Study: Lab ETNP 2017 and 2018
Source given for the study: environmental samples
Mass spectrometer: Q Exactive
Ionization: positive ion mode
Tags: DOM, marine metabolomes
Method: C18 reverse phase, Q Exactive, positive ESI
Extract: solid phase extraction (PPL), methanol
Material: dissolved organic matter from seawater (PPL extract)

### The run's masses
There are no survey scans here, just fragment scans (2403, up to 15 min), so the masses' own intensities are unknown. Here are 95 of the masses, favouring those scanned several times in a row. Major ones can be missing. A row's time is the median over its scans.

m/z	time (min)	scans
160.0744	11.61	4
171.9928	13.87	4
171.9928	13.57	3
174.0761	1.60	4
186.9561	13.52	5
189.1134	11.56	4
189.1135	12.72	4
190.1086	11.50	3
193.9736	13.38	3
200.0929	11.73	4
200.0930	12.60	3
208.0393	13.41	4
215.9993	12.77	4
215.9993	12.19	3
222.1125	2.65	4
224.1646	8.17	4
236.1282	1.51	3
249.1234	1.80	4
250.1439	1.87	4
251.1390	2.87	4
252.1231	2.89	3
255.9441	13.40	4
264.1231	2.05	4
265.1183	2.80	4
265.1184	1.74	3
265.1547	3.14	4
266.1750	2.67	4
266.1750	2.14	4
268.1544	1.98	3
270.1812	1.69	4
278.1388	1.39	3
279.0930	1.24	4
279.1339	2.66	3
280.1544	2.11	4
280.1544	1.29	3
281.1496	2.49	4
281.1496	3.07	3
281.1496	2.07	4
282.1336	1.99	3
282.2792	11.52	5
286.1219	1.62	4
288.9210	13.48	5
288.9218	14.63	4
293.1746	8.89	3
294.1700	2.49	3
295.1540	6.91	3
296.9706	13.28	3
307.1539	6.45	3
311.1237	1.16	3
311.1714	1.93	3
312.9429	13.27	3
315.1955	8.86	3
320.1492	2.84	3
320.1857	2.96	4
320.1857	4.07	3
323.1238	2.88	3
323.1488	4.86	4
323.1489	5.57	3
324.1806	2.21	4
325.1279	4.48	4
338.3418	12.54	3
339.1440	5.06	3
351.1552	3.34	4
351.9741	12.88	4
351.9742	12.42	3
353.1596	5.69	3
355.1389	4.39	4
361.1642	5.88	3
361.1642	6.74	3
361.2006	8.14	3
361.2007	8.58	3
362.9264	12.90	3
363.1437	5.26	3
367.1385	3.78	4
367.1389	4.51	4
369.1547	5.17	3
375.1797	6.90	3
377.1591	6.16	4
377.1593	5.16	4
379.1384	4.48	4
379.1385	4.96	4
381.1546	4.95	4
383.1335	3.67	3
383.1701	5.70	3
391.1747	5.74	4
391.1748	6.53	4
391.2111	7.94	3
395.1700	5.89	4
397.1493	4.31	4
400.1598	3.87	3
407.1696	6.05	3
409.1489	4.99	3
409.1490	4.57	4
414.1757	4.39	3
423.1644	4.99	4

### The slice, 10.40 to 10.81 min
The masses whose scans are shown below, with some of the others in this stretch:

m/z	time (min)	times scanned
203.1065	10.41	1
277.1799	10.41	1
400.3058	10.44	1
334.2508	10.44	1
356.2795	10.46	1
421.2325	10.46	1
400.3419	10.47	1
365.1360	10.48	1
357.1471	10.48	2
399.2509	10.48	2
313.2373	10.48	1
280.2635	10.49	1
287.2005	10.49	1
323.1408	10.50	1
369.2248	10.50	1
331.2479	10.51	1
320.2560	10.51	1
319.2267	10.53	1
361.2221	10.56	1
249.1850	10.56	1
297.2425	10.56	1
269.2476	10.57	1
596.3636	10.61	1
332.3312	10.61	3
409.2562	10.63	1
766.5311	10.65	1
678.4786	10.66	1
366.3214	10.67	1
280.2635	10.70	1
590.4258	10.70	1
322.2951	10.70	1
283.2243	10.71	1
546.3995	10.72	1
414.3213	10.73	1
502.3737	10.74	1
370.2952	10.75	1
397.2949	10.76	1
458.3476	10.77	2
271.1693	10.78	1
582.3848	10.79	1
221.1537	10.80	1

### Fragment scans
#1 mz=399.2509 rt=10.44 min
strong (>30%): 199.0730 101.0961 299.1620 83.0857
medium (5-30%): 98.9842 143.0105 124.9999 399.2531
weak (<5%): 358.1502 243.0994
Tri(butoxyethyl)phosphate, C18H39O7P, [M+H]+, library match (level 2). SMILES CCCCOCCOP(=O)(OCCOCCCC)OCCOCCCC. Compound class: Organic acids and derivatives > Organic phosphoric acids and derivatives.
Peaks: m/z 83.0857 C6H11+; m/z 98.9842 H4O4P+; m/z 101.0961 C6H13O+ from *CCOCCCC; m/z 124.9999 C2H6O4P+; m/z 143.0105 C2H8O5P+; m/z 199.0730 C6H16O5P+; m/z 243.0994 C8H20O6P+; m/z 299.1620 C12H28O6P+ from *OP(=O)(OCCOCCCC)OCCOCCCC; m/z 399.2531 C18H40O7P+ precursor

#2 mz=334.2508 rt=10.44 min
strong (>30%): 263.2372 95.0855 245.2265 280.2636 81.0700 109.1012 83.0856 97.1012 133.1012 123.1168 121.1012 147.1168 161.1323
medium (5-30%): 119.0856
By mass alone: 161.1323 C12H17+, 147.1168 C11H15+, 123.1168 C9H15+, 119.0856 C9H11+, 109.1012 C8H13+, 97.1012 C7H13+, 95.0855 C7H11+, 83.0856 C6H11+, 81.0700 C6H9+. Ranked ion formulas (unconfirmed): C17H37NO3P+, score 0.10. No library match.

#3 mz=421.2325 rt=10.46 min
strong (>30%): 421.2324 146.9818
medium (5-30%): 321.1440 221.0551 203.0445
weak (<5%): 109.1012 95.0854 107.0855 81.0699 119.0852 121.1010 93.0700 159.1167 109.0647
Elutes with scan 1, and together they fit one molecule, C18H39O7P, as [M+H]+ there and [M+Na]+ here. So this ion is probably C18H39NaO7P+.
Structure candidates for C18H39O7P [M+Na]+, most likely first: Tri(butoxyethyl)phosphate, CCCCOCCOP(=O)(OCCOCCCC)OCCOCCCC 0.12; tris[2-(2-methylpropoxy)ethyl] phosphate, CC(C)COCCOP(=O)(OCCOCC(C)C)OCCOCC(C)C 0.03; something else 0.85
Peaks: m/z 81.0699 C6H9+; m/z 93.0700 C7H9+; m/z 95.0854 C7H11+; m/z 107.0855 C8H11+; m/z 109.0647 C7H9O+; m/z 109.1012 C8H13+; m/z 119.0852 C9H11+; m/z 146.9818 C2H5NaO4P+; m/z 159.1167 C12H15+; m/z 203.0445 C6H13NaO4P+; m/z 221.0551 C6H15NaO5P+; m/z 321.1440 C12H27NaO6P+; m/z 421.2324 C18H39NaO7P+ precursor

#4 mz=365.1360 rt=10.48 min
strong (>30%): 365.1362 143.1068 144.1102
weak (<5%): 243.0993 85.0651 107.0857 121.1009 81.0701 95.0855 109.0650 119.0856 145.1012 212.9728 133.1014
Likely formula C20H22O5 ([M+Na]+, ion C20H22NaO5+). (p = 0.90).
Peaks: m/z 81.0701 C6H9+; m/z 85.0651 C5H9O+; m/z 95.0855 C7H11+; m/z 107.0857 C8H11+; m/z 109.0650 C7H9O+; m/z 119.0856 C9H11+; m/z 143.1068 C8H15O2+; m/z 243.0993 C13H16NaO3+; m/z 365.1362 C20H22NaO5+ precursor

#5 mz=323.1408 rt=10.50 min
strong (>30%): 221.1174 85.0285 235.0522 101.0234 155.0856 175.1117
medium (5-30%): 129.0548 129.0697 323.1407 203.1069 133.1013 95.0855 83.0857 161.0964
By mass alone: 155.0856 C12H11+, 129.0697 C10H9+, 129.0548 C6H9O3+, 101.0234 C4H5O3+, 95.0855 C7H11+, 85.0285 C4H5O2+, 83.0857 C6H11+. Ranked ion formulas (unconfirmed): C17H24O4P+, score 0.40. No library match.

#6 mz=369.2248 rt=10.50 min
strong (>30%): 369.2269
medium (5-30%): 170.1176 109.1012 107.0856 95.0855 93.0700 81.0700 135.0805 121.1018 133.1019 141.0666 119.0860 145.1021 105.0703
Likely formula C18H34O6 ([M+Na]+, ion C18H34NaO6+). This ion alone may not settle the call. (p = 0.76).
Peaks: m/z 81.0700 C6H9+; m/z 93.0700 C7H9+; m/z 95.0855 C7H11+; m/z 105.0703 C8H9+; m/z 107.0856 C8H11+; m/z 109.1012 C8H13+; m/z 119.0860 C9H11+; m/z 135.0805 C9H11O+; m/z 369.2269 C18H34NaO6+ precursor

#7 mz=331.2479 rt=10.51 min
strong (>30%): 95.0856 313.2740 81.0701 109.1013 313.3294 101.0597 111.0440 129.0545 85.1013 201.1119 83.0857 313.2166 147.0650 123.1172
Best ion formula, uncertain: C18H35O5+.
Peaks: m/z 81.0701 C6H9+; m/z 83.0857 C6H11+; m/z 85.1013 C6H13+; m/z 95.0856 C7H11+; m/z 101.0597 C5H9O2+; m/z 109.1013 C8H13+; m/z 111.0440 C6H7O2+; m/z 123.1172 C9H15+; m/z 129.0545 C6H9O3+; m/z 147.0650 C6H11O4+; m/z 201.1119 C10H17O4+

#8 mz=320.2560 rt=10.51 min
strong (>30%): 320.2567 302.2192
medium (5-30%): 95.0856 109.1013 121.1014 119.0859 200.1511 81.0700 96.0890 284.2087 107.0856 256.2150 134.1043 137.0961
Ion formula C18H35NNaO2+; adduct and structure open. This ion alone may not settle the call.

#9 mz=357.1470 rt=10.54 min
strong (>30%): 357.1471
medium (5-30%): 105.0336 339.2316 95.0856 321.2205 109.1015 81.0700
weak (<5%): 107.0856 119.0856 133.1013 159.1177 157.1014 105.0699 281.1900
By mass alone: 157.1014 C12H13+, 119.0856 C9H11+, 109.1015 C8H13+, 107.0856 C8H11+, 105.0699 C8H9+, 95.0856 C7H11+, 81.0700 C6H9+. No confident formula. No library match.

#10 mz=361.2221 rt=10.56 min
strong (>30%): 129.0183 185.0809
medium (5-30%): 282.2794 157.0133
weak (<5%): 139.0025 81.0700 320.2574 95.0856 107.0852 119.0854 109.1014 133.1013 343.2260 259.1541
[M+H]+ of C18H32O7; probably Tributyl citrate, CCCCOC(=O)CC(O)(CC(=O)OCCCC)C(=O)OCCCC or a near isomer. (p = 0.77).
Peaks: m/z 129.0183 C5H5O4+; m/z 157.0133 C6H5O5+; m/z 185.0809 C9H13O4+

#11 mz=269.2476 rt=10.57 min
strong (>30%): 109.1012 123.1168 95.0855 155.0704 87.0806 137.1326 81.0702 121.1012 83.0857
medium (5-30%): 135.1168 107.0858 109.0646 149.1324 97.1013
Likely formula C17H32O2 ([M+H]+, ion C17H33O2+). (p = 0.83).
Peaks: m/z 81.0702 C6H9+; m/z 83.0857 C6H11+; m/z 87.0806 C5H11O+; m/z 95.0855 C7H11+; m/z 97.1013 C7H13+; m/z 107.0858 C8H11+; m/z 109.0646 C7H9O+; m/z 109.1012 C8H13+; m/z 123.1168 C9H15+; m/z 135.1168 C10H15+; m/z 137.1326 C10H17+

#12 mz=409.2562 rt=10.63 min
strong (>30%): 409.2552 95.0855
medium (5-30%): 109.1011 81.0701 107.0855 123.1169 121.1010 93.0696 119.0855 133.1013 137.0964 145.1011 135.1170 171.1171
Best ion formula, uncertain: C21H38NaO6+. This ion alone may not settle the call. (p = 0.88).
Peaks: m/z 81.0701 C6H9+; m/z 93.0696 C7H9+; m/z 95.0855 C7H11+; m/z 107.0855 C8H11+; m/z 109.1011 C8H13+; m/z 119.0855 C9H11+; m/z 123.1169 C9H15+; m/z 135.1170 C10H15+; m/z 137.0964 C9H13O+; m/z 171.1171 C13H15+; m/z 409.2552 C21H38NaO6+ precursor

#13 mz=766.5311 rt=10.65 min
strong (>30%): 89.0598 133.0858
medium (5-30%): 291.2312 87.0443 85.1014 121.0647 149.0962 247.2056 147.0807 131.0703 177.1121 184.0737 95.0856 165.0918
[M+NH4]+ of C39H72O13; a weak lead is CCCCCCCCCc1ccc(OCCOCCOCCOCCOCCOCCOCCOCCOCCOCCOCCOCCO)cc1 or something close to it. (p = 0.52).
Structure candidates for C39H72O13 [M+NH4]+, most likely first: CCCCCCCCCc1ccc(OCCOCCOCCOCCOCCOCCOCCOCCOCCOCCOCCOCCO)cc1 0.33; CCCCCCC(C)(C)c1ccc(OCCOCCOCCOCCOCCOCCOCCOCCOCCOCCOCCOCCO)cc1 0.04; something else 0.63
Peaks: m/z 85.1014 C6H13+; m/z 87.0443 C4H7O2+; m/z 89.0598 C4H9O2+; m/z 95.0856 C7H11+; m/z 121.0647 C8H9O+; m/z 131.0703 C6H11O3+; m/z 147.0807 C10H11O+; m/z 149.0962 C10H13O+; m/z 165.0918 C10H13O2+; m/z 177.1121 C8H17O4+; m/z 247.2056 C17H27O+; m/z 291.2312 C19H31O2+

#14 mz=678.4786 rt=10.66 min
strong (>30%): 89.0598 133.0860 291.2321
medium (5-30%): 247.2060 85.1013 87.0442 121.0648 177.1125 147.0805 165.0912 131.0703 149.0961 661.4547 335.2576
[M+NH4]+ of C35H64O11; a weak lead is CCCCCCCCCc1ccc(OCCOCCOCCOCCOCCOCCOCCOCCOCCOCCO)cc1 or something close to it. (p = 0.52). Likely class: Phenol ethers.
Structure candidates for C35H64O11 [M+NH4]+, most likely first: CCCCCCCCCc1ccc(OCCOCCOCCOCCOCCOCCOCCOCCOCCOCCO)cc1 0.18; CCCCCCC(C)(C)c1ccc(OCCOCCOCCOCCOCCOCCOCCOCCOCCOCCO)cc1 0.14; CC(C)CC(C)CC(C)c1ccc(OCCOCCOCCOCCOCCOCCOCCOCCOCCOCCO)cc1 0.06; something else 0.62
Peaks: m/z 85.1013 C6H13+; m/z 87.0442 C4H7O2+; m/z 89.0598 C4H9O2+; m/z 121.0648 C8H9O+; m/z 131.0703 C6H11O3+; m/z 147.0805 C10H11O+; m/z 149.0961 C10H13O+; m/z 165.0912 C10H13O2+; m/z 177.1125 C8H17O4+; m/z 247.2060 C17H27O+; m/z 291.2321 C19H31O2+; m/z 335.2576 C21H35O3+

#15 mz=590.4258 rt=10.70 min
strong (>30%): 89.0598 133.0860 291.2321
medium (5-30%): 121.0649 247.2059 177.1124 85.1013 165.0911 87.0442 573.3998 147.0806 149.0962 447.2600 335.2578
[M+NH4]+ of C31H56O9; a weak lead is CCCCCCCCCc1ccc(OCCOCCOCCOCCOCCOCCOCCOCCO)cc1 or something close to it. (p = 0.52). Likely class: Phenol ethers.
Structure candidates for C31H56O9 [M+NH4]+, most likely first: CCCCCCCCCc1ccc(OCCOCCOCCOCCOCCOCCOCCOCCO)cc1 0.30; CCCCCCC(C)(C)c1ccc(OCCOCCOCCOCCOCCOCCOCCOCCO)cc1 0.20; something else 0.50
Peaks: m/z 85.1013 C6H13+; m/z 87.0442 C4H7O2+; m/z 121.0649 C8H9O+; m/z 147.0806 C10H11O+; m/z 149.0962 C10H13O+; m/z 165.0911 C10H13O2+; m/z 247.2059 C17H27O+; m/z 291.2321 C19H31O2+; m/z 447.2600 C22H39O9+; m/z 573.3998 C31H57O9+

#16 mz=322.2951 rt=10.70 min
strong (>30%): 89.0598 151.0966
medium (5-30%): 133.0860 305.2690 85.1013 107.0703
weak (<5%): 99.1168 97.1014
[M+NH4]+ of C17H36O4; a weak lead is 2-[2-(2-undecoxyethoxy)ethoxy]ethanol, CCCCCCCCCCCOCCOCCOCCO or something close to it. (p = 0.69). Likely class: Organooxygen compounds.
Peaks: m/z 85.1013 C6H13+; m/z 107.0703 C4H11O3+; m/z 151.0966 C6H15O4+; m/z 305.2690 C17H37O4+

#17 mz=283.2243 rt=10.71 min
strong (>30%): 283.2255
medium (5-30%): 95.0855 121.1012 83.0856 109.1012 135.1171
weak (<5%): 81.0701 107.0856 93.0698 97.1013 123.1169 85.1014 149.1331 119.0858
Likely formula C15H32O3 ([M+Na]+, ion C15H32NaO3+). This ion alone may not settle the call. (p = 0.90).
Peaks: m/z 81.0701 C6H9+; m/z 83.0856 C6H11+; m/z 85.1014 C6H13+; m/z 93.0698 C7H9+; m/z 95.0855 C7H11+; m/z 97.1013 C7H13+; m/z 107.0856 C8H11+; m/z 109.1012 C8H13+; m/z 123.1169 C9H15+; m/z 135.1171 C10H15+; m/z 149.1331 C11H17+; m/z 283.2255 C15H32NaO3+ precursor

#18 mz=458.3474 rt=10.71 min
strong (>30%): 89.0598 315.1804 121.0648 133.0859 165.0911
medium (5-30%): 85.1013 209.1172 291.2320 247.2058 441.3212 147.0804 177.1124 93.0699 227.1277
Likely formula C25H44O6 ([M+NH4]+, ion C25H48NO6+). (p = 1.00). Likely class: Benzene and substituted derivatives.
Structure candidates for C25H44O6 [M+NH4]+, most likely first: CCCCCCC(C)(C)c1ccc(OCCOCCOCCOCCOCCO)cc1 0.28; CCCCCCCCCc1ccc(OCCOCCOCCOCCOCCO)cc1 0.14; something else 0.58
Peaks: m/z 85.1013 C6H13+; m/z 93.0699 C7H9+; m/z 121.0648 C8H9O+; m/z 147.0804 C10H11O+; m/z 165.0911 C10H13O2+; m/z 209.1172 C12H17O3+; m/z 227.1277 C12H19O4+; m/z 247.2058 C17H27O+; m/z 315.1804 C16H27O6+; m/z 441.3212 C25H45O6+

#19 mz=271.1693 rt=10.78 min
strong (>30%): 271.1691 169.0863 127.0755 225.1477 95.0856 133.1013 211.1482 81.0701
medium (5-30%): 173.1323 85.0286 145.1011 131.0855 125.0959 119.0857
Best ion formula, uncertain: C18H23O2+. (p = 0.81).
Peaks: m/z 81.0701 C6H9+; m/z 85.0286 C4H5O2+; m/z 95.0856 C7H11+; m/z 119.0857 C9H11+; m/z 125.0959 C8H13O+; m/z 127.0755 C7H11O2+; m/z 131.0855 C10H11+; m/z 173.1323 C13H17+; m/z 211.1482 C16H19+; m/z 271.1691 C18H23O2+ precursor

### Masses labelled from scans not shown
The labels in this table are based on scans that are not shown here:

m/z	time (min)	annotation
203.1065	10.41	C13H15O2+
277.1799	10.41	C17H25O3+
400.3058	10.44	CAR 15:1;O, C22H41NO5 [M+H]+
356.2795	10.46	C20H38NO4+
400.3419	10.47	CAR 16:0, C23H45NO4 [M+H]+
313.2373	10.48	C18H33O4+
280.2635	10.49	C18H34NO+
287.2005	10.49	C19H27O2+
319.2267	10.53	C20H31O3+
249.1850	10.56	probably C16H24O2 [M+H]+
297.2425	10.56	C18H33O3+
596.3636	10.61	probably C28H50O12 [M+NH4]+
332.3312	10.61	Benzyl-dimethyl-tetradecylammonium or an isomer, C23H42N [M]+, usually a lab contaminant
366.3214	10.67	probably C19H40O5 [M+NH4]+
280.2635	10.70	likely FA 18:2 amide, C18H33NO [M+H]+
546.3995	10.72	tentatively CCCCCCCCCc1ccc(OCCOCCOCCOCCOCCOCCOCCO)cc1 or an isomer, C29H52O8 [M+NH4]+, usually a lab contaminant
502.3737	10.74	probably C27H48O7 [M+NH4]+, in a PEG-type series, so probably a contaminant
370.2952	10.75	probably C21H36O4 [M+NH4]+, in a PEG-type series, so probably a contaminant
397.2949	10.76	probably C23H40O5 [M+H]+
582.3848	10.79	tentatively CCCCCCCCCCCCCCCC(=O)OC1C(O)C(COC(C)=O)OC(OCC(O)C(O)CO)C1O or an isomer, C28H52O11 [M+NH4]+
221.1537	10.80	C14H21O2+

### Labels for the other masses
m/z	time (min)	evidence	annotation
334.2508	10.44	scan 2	not assigned
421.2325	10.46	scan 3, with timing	probably [M+Na]+ of the molecule that gives 399.2509 (putatively Tri(butoxyethyl)phosphate), usually a lab contaminant
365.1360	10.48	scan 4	probably C20H22O5 [M+Na]+
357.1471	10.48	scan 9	not assigned
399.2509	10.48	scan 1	putatively Tri(butoxyethyl)phosphate, C18H39O7P [M+H]+, usually a lab contaminant
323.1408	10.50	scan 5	not assigned
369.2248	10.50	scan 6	probably C18H34O6 [M+Na]+
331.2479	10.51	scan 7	tentatively C18H35O5+
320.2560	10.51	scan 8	probably C18H35NNaO2+
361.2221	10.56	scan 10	likely Tributyl citrate or an isomer, C18H32O7 [M+H]+, usually a lab contaminant
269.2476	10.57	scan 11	probably C17H32O2 [M+H]+
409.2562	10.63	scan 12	tentatively C21H38NaO6+
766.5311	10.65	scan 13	tentatively CCCCCCCCCc1ccc(OCCOCCOCCOCCOCCOCCOCCOCCOCCOCCOCCOCCO)cc1 or an isomer, C39H72O13 [M+NH4]+, usually a lab contaminant
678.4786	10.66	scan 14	tentatively CCCCCCCCCc1ccc(OCCOCCOCCOCCOCCOCCOCCOCCOCCOCCO)cc1 or an isomer, C35H64O11 [M+NH4]+, usually a lab contaminant
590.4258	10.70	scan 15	tentatively CCCCCCCCCc1ccc(OCCOCCOCCOCCOCCOCCOCCOCCO)cc1 or an isomer, C31H56O9 [M+NH4]+, usually a lab contaminant
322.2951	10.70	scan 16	tentatively 2-[2-(2-undecoxyethoxy)ethoxy]ethanol or an isomer, C17H36O4 [M+NH4]+, usually a lab contaminant
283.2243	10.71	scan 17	probably C15H32O3 [M+Na]+
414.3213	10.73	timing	probably [M+NH4]+ of the molecule that gives 397.2949 (C23H40O5)
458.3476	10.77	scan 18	probably C25H44O6 [M+NH4]+, in a PEG-type series, so probably a contaminant
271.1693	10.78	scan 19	tentatively C18H23O2+

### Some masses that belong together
- At 10.48 min, 2 masses probably come from one molecule, putatively Tri(butoxyethyl)phosphate (C18H39O7P), usually a lab contaminant: 399.2509 [M+H]+ and 421.2325 [M+Na]+.
- At 10.76 min, 2 masses probably come from one molecule, C23H40O5: 397.2949 [M+H]+ and 414.3213 [M+NH4]+.